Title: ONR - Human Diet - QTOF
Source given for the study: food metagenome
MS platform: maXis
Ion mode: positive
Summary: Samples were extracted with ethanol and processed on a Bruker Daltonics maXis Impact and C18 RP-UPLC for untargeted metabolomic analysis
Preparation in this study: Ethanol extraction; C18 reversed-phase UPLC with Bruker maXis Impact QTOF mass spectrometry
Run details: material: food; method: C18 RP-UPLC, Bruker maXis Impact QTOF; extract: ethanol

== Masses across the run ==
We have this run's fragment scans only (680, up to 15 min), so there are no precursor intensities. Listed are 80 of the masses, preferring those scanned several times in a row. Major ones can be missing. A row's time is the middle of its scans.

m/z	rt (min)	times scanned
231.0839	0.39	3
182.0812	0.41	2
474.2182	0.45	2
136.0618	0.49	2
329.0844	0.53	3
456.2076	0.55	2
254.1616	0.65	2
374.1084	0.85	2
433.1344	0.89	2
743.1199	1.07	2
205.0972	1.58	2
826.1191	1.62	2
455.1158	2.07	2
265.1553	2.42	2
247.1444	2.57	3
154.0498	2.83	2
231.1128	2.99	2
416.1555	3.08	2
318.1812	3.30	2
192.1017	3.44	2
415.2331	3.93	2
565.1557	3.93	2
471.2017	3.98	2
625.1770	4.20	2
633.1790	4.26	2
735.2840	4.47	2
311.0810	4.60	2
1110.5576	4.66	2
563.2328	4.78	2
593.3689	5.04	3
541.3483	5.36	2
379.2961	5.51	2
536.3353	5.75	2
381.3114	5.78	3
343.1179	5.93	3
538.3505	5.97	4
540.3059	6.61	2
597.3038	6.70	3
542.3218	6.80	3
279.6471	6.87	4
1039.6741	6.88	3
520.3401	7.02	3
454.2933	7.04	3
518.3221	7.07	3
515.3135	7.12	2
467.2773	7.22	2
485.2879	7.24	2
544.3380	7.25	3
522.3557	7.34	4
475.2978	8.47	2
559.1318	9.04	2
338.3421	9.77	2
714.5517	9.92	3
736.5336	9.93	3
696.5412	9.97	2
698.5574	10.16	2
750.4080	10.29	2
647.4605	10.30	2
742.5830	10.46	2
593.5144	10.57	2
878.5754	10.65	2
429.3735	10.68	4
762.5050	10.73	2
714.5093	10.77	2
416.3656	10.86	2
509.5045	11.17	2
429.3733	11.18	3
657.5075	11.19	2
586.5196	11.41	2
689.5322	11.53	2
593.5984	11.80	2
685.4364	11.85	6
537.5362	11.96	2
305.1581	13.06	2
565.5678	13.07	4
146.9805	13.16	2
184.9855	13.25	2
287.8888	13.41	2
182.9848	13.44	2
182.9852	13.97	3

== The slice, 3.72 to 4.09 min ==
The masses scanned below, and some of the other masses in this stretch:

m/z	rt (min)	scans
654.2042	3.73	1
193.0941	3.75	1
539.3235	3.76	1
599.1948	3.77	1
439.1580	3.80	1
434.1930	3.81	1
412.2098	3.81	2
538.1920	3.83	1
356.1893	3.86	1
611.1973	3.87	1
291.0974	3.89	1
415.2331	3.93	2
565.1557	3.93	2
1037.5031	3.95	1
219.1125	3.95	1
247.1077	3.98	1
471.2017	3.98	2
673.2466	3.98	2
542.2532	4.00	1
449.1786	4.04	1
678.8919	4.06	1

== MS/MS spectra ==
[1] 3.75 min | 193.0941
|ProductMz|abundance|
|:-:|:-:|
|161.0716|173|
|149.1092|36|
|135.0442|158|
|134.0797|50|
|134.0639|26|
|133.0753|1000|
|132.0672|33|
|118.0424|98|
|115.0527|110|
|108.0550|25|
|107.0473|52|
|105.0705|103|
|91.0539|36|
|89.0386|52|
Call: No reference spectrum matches. Formula: undetermined.

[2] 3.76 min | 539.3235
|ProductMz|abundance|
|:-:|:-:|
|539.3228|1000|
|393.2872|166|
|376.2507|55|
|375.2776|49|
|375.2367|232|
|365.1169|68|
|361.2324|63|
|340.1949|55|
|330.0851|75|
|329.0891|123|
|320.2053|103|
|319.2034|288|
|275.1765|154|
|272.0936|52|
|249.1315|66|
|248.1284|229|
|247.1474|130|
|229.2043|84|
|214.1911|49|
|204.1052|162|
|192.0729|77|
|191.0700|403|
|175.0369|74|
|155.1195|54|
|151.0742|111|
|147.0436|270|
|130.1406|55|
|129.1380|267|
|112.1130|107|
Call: Likely formula C30H42N4O5 ([M+H]+, ion C30H43N4O5+).
Structure candidates for C30H42N4O5 [M+H]+, most likely first:
- COc1ccc(C=CC(=O)N2CCCCNCCCNC(c3ccc(O)cc3)CC(=O)NCCC2)cc1OC (in silico): 13%
- something else: 87%
Fragment ions:
- 112.1130 = C7H14N+
- 129.1380 = C7H17N2+
- 147.0436 = C9H7O2+
- 151.0742 = C7H9N3O+•
- 175.0369 = C8H5N3O2+•
- 191.0700 = C11H11O3+
- 214.1911 = C11H24N3O+
- 247.1474 = C19H19+
- 248.1284 = C14H18NO3+
- 272.0936 = C18H12N2O+•
- 275.1765 = C16H23N2O2+
- 319.2034 = C21H25N3+•
- 329.0891 = C15H13N4O5+
- 375.2776 = C23H37NO3+•
- 376.2507 = C25H32N2O+•
- 393.2872 = C21H37N4O3+
- 539.3228 = precursor

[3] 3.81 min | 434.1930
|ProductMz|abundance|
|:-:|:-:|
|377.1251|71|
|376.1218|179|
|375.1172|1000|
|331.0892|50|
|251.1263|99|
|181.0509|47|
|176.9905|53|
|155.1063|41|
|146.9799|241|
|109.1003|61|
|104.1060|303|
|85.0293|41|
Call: Likely formula C17H34NO8P ([M+Na]+, ion C17H34NNaO8P+).
Fragment ions:
- 85.0293 = C4H5O2+
- 109.1003 = C8H13+
- 155.1063 = C9H15O2+
- 251.1263 = C12H20NaO4+
- 375.1172 = C14H25NaO8P+ (loss of C3H9N)

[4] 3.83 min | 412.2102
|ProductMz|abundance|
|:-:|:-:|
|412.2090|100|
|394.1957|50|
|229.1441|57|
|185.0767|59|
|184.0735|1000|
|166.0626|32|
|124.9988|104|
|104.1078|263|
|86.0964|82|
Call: Comes out with scan 3, and together they fit one molecule, C17H34NO8P, as [M+Na]+ there and [M+H]+ here. Tentatively the lipid LPC 9:1;O (C17H34NO8P, [M+H]+).
Fragment ions:
- 86.0964 = C5H12N+
- 104.1078 = C5H14NO+
- 184.0735 = C5H15NO4P+
- 229.1441 = C12H21O4+
- 412.2090 = precursor

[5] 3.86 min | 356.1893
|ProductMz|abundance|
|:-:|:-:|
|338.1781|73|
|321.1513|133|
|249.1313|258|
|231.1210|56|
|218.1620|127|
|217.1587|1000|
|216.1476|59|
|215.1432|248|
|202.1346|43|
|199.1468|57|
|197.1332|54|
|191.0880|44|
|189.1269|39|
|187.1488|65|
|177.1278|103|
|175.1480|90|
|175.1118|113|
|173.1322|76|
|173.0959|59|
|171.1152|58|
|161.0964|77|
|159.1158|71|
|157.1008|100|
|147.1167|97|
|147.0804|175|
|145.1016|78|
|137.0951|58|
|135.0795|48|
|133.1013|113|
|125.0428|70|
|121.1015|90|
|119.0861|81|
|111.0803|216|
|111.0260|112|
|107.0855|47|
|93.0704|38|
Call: Composition C18H30NO4S+; not identified further.
Fragment ions:
- 107.0855 = C8H11+
- 111.0260 = C6H7S+
- 111.0803 = C7H11O+
- 119.0861 = C9H11+
- 121.1015 = C9H13+
- 125.0428 = C7H9S+
- 133.1013 = C10H13+
- 145.1016 = C11H13+
- 147.0804 = C10H11O+
- 147.1167 = C11H15+
- 157.1008 = C12H13+
- 161.0964 = C11H13O+
- 173.0959 = C12H13O+
- 173.1322 = C13H17+
- 175.1118 = C12H15O+
- 175.1480 = C13H19+
- 177.1278 = C12H17O+
- 187.1488 = C14H19+
- 197.1332 = C15H17+
- 215.1432 = C15H19O+
- 217.1587 = C15H21O+
- 231.1210 = C15H19S+
- 249.1313 = C15H21OS+
- 321.1513 = C18H25O3S+ (loss of H2O + NH3)
- 338.1781 = C18H28NO3S+ (loss of H2O)

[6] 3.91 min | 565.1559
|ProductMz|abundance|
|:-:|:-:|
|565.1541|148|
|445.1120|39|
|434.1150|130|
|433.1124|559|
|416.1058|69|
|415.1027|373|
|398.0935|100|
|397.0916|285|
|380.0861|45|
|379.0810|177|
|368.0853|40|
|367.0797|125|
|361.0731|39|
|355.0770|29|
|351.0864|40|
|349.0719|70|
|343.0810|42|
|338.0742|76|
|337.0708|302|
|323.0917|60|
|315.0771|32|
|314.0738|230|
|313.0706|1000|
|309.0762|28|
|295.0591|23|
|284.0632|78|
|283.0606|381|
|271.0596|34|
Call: Likely formula C26H28O14 ([M+H]+, ion C26H29O14+).
Structure candidates for C26H28O14 [M+H]+, most likely first:
- O=c1cc(-c2ccc(O)cc2)oc2c(C3OC(CO)C(O)C(O)C3OC3OCC(O)C(O)C3O)c(O)cc(O)c12: 34%
- Isovitexin 2''-O-arabinoside, O=c1cc(-c2ccc(O)cc2)oc2cc(O)c(C3OC(CO)C(O)C(O)C3OC3OCC(O)C(O)C3O)c(O)c12: 13%
- something else: 53%
Fragment ions:
- 283.0606 = C16H11O5+
- 313.0706 = C17H13O6+
- 323.0917 = C19H15O5+
- 337.0708 = C19H13O6+
- 343.0810 = C18H15O7+
- 351.0864 = C20H15O6+
- 397.0916 = C21H17O8+
- 415.1027 = C21H19O9+
- 433.1124 = C21H21O10+
- 565.1541 = precursor

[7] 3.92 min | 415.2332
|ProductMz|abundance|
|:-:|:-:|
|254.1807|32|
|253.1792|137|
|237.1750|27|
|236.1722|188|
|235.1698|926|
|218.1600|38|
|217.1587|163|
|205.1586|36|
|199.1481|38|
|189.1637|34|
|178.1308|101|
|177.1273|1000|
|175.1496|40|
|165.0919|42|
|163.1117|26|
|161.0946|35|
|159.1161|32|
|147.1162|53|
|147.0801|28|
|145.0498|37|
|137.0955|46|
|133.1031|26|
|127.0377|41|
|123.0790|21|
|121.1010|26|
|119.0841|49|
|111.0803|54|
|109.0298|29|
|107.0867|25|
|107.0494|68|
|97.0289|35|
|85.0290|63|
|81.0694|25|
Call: Likely formula C21H34O8 ([M+H]+, ion C21H35O8+).
Fragment ions:
- 85.0290 = C4H5O2+
- 107.0494 = C7H7O+
- 111.0803 = C7H11O+
- 137.0955 = C9H13O+
- 147.1162 = C11H15+
- 165.0919 = C10H13O2+
- 177.1273 = C12H17O+
- 217.1587 = C15H21O+
- 235.1698 = C15H23O2+
- 253.1792 = C15H25O3+

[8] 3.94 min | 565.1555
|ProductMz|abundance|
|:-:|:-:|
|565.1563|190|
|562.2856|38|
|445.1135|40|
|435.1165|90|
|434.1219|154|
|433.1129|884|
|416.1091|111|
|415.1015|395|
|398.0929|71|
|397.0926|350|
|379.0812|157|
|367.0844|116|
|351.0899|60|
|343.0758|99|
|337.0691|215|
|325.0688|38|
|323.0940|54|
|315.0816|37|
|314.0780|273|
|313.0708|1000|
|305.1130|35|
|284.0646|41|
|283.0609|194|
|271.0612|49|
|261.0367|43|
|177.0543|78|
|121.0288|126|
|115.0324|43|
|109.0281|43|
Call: Likely formula C26H28O14 ([M+H]+, ion C26H29O14+). Class: Flavonoids.
Structure candidates for C26H28O14 [M+H]+, most likely first:
- Isovitexin 2''-O-arabinoside, O=c1cc(-c2ccc(O)cc2)oc2cc(O)c(C3OC(CO)C(O)C(O)C3OC3OCC(O)C(O)C3O)c(O)c12: 10%
- O=c1cc(-c2ccc(O)cc2)oc2c(C3OC(CO)C(O)C(O)C3OC3OCC(O)C(O)C3O)c(O)cc(O)c12: 6%
- O=c1cc(-c2ccc(O)cc2)oc2c(C3OC(CO)C(O)C(O)C3OC3OC(CO)C(O)C3O)c(O)cc(O)c12: 4%
- something else: 80%
Fragment ions:
- 109.0281 = C6H5O2+
- 121.0288 = C7H5O2+
- 177.0543 = C10H9O3+
- 271.0612 = C15H11O5+
- 283.0609 = C16H11O5+
- 313.0708 = C17H13O6+
- 314.0780 = C17H14O6+•
- 397.0926 = C21H17O8+
- 415.1015 = C21H19O9+
- 416.1091 = C21H20O9+•
- 433.1129 = C21H21O10+
- 434.1219 = C21H22O10+•
- 565.1563 = precursor

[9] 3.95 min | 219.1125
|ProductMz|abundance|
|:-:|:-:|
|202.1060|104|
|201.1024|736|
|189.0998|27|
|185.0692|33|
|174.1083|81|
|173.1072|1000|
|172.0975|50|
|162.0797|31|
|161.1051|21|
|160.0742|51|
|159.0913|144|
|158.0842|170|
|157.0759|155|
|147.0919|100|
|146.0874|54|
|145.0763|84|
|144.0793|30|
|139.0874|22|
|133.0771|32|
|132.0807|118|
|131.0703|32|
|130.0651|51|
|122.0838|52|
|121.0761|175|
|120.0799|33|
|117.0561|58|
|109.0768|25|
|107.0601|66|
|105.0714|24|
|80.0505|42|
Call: Likely formula C12H14N2O2 ([M+H]+, ion C12H15N2O2+).
Structure candidates for C12H14N2O2 [M+H]+, most likely first:
- [5-[(3,6-dimethylpyrazin-2-yl)methyl]furan-2-yl]methanol, Cc1cnc(C)c(Cc2ccc(CO)o2)n1: 6%
- [5-[(3,5-dimethylpyrazin-2-yl)methyl]furan-2-yl]methanol, Cc1cnc(Cc2ccc(CO)o2)c(C)n1: 5%
- something else: 89%
Fragment ions:
- 80.0505 = C5H6N+
- 107.0601 = C6H7N2+
- 121.0761 = C7H9N2+ (loss of C5H6O2)
- 130.0651 = C9H8N+ (loss of C3H7NO2)
- 132.0807 = C9H10N+ (loss of C3H5NO2)
- 145.0763 = C9H9N2+ (loss of C3H6O2)
- 147.0919 = C9H11N2+ (loss of C3H4O2)
- 157.0759 = C10H9N2+ (loss of C2H6O2)
- 158.0842 = C10H10N2+•
- 159.0913 = C10H11N2+ (loss of C2H4O2)
- 173.1072 = C11H13N2+ (loss of CH2O2)
- 201.1024 = C12H13N2O+ (loss of H2O)

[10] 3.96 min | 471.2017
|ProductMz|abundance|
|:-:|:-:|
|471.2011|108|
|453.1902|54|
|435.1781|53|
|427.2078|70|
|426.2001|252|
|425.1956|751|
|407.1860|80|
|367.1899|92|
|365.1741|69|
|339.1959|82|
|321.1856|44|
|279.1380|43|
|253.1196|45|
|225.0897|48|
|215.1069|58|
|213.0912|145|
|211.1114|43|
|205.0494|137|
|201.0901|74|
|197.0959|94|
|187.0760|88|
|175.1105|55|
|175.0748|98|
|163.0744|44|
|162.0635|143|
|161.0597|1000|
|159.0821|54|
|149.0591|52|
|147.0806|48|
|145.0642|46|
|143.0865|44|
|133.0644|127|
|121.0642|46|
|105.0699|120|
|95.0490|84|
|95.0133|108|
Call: Tentative: Limonin (C26H30O8, [M+H]+), CC1(C)OC2CC(=O)OCC23C1CC(=O)C1(C)C3CCC2(C)C(c3ccoc3)OC(=O)C3OC321, or a close isomer.
Fragment ions:
- 95.0133 = C5H3O2+
- 95.0490 = C6H7O+
- 105.0699 = C8H9+
- 121.0642 = C8H9O+
- 133.0644 = C9H9O+
- 145.0642 = C10H9O+
- 147.0806 = C10H11O+
- 149.0591 = C9H9O2+
- 161.0597 = C10H9O2+
- 175.0748 = C11H11O2+
- 187.0760 = C12H11O2+
- 197.0959 = C14H13O+
- 205.0494 = C11H9O4+
- 213.0912 = C14H13O2+
- 215.1069 = C14H15O2+
- 279.1380 = C19H19O2+
- 321.1856 = C22H25O2+
- 339.1959 = C22H27O3+
- 365.1741 = C23H25O4+
- 367.1899 = C23H27O4+
- 407.1860 = C25H27O5+ (loss of CH2O2 + H2O)
- 425.1956 = C25H29O6+ (loss of CH2O2)
- 453.1902 = C26H29O7+ (loss of H2O)
- 471.2011 = precursor

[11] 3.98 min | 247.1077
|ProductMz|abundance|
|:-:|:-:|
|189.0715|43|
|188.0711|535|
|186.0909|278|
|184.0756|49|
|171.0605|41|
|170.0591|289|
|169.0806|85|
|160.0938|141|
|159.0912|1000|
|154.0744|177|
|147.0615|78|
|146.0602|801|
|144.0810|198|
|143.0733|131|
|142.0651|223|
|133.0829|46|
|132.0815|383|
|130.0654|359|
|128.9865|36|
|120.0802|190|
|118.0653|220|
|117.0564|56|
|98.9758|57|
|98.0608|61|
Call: [M+H]+ of C13H14N2O3; best candidate, uncertain: Antineoplaston A10, O=C1CCC(NC(=O)Cc2ccccc2)C(=O)N1. The call may need more than this one scan.
Structure candidates, most likely first:
- Antineoplaston A10, O=C1CCC(NC(=O)Cc2ccccc2)C(=O)N1 as [M+H]+: 53%
- Phenylacetylglutamine, NC(=O)CCC(NC(=O)Cc1ccccc1)C(=O)O as [M+H-H2O]+: 5%
- something else: 42%
Fragment ions:
- 98.0608 = C5H8NO+
- 118.0653 = C8H8N+
- 120.0802 = C8H10N+
- 130.0654 = C9H8N+
- 132.0815 = C9H10N+
- 142.0651 = C10H8N+
- 143.0733 = C10H9N+•
- 144.0810 = C10H10N+
- 146.0602 = C9H8NO+
- 154.0744 = C7H10N2O2+•
- 159.0912 = C10H11N2+ (loss of C3H4O3)
- 184.0756 = C12H10NO+ (loss of CH5NO2)
- 186.0909 = C12H12NO+ (loss of CH3NO2)
- 188.0711 = C11H10NO2+ (loss of C2H5NO)

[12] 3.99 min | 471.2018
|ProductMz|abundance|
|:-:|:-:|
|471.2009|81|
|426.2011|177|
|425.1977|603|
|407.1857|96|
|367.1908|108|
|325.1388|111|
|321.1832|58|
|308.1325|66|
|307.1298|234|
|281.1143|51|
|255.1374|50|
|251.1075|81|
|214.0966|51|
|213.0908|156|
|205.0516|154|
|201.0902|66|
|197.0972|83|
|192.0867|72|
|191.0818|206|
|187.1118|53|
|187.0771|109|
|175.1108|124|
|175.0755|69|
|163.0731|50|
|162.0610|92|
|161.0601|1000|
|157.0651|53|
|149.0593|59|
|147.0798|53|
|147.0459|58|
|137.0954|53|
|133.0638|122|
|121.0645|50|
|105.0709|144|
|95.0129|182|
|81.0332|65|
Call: [M+H]+ of C26H30O8, probably Limonin, CC1(C)OC2CC(=O)OCC23C1CC(=O)C1(C)C3CCC2(C)C(c3ccoc3)OC(=O)C3OC321.
Structure candidates for C26H30O8 [M+H]+, most likely first:
- Limonin, CC1(C)OC2CC(=O)OCC23C1CC(=O)C1(C)C3CCC2(C)C(c3ccoc3)OC(=O)C3OC321: 83%
- something else: 17%
Fragment ions:
- 81.0332 = C5H5O+
- 95.0129 = C5H3O2+
- 105.0709 = C8H9+
- 121.0645 = C8H9O+
- 137.0954 = C9H13O+
- 147.0798 = C10H11O+
- 149.0593 = C9H9O2+
- 157.0651 = C11H9O+
- 161.0601 = C10H9O2+
- 175.0755 = C11H11O2+
- 187.1118 = C13H15O+
- 197.0972 = C14H13O+
- 213.0908 = C14H13O2+
- 251.1075 = C17H15O2+
- 255.1374 = C17H19O2+
- 367.1908 = C23H27O4+
- 407.1857 = C25H27O5+ (loss of CH2O2 + H2O)
- 425.1977 = C25H29O6+ (loss of CH2O2)
- 471.2009 = precursor

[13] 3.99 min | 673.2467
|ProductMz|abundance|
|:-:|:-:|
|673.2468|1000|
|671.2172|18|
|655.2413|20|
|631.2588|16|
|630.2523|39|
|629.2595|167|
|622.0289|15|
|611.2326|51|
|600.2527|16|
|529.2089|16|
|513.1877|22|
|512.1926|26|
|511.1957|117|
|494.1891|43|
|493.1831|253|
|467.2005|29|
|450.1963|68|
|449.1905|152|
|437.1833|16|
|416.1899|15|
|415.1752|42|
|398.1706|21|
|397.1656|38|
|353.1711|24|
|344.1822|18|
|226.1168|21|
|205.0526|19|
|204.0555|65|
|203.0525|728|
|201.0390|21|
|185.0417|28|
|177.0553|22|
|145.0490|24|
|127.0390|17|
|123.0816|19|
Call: Tentatively CC1(C)OC2CC(=O)OCC23C1CC(=O)C1(C)C3CCC(C)(C(OC2OC(CO)C(O)C(O)C2O)c2ccoc2)C12OC2C(=O)O or a related isomer (C32H42O14, [M+Na]+). Class: Prenol lipids.
Fragment ions:
- 203.0525 = C6H12NaO6+
- 397.1656 = C23H25O6+
- 415.1752 = C23H27O7+
- 493.1831 = C26H30NaO8+
- 629.2595 = C31H42NaO12+ (loss of CO2)
- 673.2468 = precursor

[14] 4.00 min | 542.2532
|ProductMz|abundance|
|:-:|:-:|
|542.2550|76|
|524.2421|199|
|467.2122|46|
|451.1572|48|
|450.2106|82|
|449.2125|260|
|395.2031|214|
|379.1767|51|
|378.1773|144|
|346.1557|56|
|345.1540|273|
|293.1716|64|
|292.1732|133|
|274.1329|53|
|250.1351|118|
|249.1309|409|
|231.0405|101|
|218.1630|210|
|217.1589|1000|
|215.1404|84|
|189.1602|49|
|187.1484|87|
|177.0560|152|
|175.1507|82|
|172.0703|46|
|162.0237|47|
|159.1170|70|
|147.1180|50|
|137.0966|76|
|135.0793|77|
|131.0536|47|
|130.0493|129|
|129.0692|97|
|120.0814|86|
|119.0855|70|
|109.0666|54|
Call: Likely formula C25H39N3O8S ([M+H]+, ion C25H40N3O8S+).
Fragment ions:
- 119.0855 = C9H11+
- 120.0814 = C8H10N+
- 129.0692 = C10H9+
- 130.0493 = C5H8NO3+
- 137.0966 = C9H13O+
- 147.1180 = C11H15+
- 159.1170 = C12H15+
- 175.1507 = C10H23S+
- 187.1484 = C14H19+
- 189.1602 = C9H21N2O2+
- 217.1589 = C15H21O+
- 231.0405 = C11H7N2O4+
- 249.1309 = C15H21OS+
- 292.1732 = C17H26NOS+
- 293.1716 = C12H25N2O6+
- 345.1540 = C16H25O8+
- 378.1773 = C23H26N2OS+•
- 379.1767 = C20H27O7+
- 395.2031 = C23H29N3OS+•
- 449.2125 = C23H33N2O5S+ (loss of C2H7NO3)
- 467.2122 = C24H35O7S+ (loss of CH5N3O)
- 524.2421 = C25H38N3O7S+ (loss of H2O)
- 542.2550 = precursor

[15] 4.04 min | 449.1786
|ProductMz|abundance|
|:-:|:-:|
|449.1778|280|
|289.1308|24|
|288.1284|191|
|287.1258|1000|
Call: Likely formula C21H30O9 ([M+Na]+, ion C21H30NaO9+).
Fragment ions:
- 287.1258 = C15H20NaO4+
- 449.1778 = precursor

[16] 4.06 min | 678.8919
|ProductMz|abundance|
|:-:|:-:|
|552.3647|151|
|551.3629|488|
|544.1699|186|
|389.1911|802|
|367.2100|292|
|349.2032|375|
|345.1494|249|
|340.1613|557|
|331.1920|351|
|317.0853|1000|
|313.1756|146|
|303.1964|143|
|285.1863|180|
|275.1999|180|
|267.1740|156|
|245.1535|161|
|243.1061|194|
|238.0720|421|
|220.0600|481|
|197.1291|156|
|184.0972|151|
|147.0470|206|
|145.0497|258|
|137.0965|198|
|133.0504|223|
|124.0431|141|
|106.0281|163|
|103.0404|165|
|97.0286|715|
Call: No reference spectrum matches. Formula: undetermined. By mass alone: 145.0497 C6H9O4+, 137.0965 C9H13O+, 97.0286 C5H5O2+.

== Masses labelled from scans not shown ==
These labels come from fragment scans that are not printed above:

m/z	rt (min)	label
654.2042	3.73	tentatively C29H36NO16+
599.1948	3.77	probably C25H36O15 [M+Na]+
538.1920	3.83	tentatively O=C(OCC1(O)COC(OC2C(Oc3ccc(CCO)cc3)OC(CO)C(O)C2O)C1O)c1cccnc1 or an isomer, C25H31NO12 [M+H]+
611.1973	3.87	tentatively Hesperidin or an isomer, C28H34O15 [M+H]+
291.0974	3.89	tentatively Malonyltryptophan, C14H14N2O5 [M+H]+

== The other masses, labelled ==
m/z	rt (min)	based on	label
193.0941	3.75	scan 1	unknown
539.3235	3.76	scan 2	probably C30H42N4O5 [M+H]+
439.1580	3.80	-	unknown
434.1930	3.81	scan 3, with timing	probably [M+Na]+ of the molecule that gives 412.2098 (tentatively LPC 9:1;O)
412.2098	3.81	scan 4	tentatively LPC 9:1;O, C17H34NO8P [M+H]+
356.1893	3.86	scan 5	C18H30NO4S+
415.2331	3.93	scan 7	probably C21H34O8 [M+H]+
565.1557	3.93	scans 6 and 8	probably C26H28O14 [M+H]+
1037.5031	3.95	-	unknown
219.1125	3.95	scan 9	probably C12H14N2O2 [M+H]+
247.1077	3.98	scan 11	tentatively Antineoplaston A10, C13H14N2O3 [M+H]+
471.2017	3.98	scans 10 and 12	likely Limonin, C26H30O8 [M+H]+
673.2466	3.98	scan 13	tentatively CC1(C)OC2CC(=O)OCC23C1CC(=O)C1(C)C3CCC(C)(C(OC2OC(CO)C(O)C(O)C2O)c2ccoc2)C12OC2C(=O)O or an isomer, C32H42O14 [M+Na]+
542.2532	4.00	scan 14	probably C25H39N3O8S [M+H]+
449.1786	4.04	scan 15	probably C21H30O9 [M+Na]+
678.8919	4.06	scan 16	unknown

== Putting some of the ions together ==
- At 3.81 min, 2 masses probably come from one molecule, tentatively LPC 9:1;O (C17H34NO8P): 412.2098 [M+H]+ and 434.1930 [M+Na]+.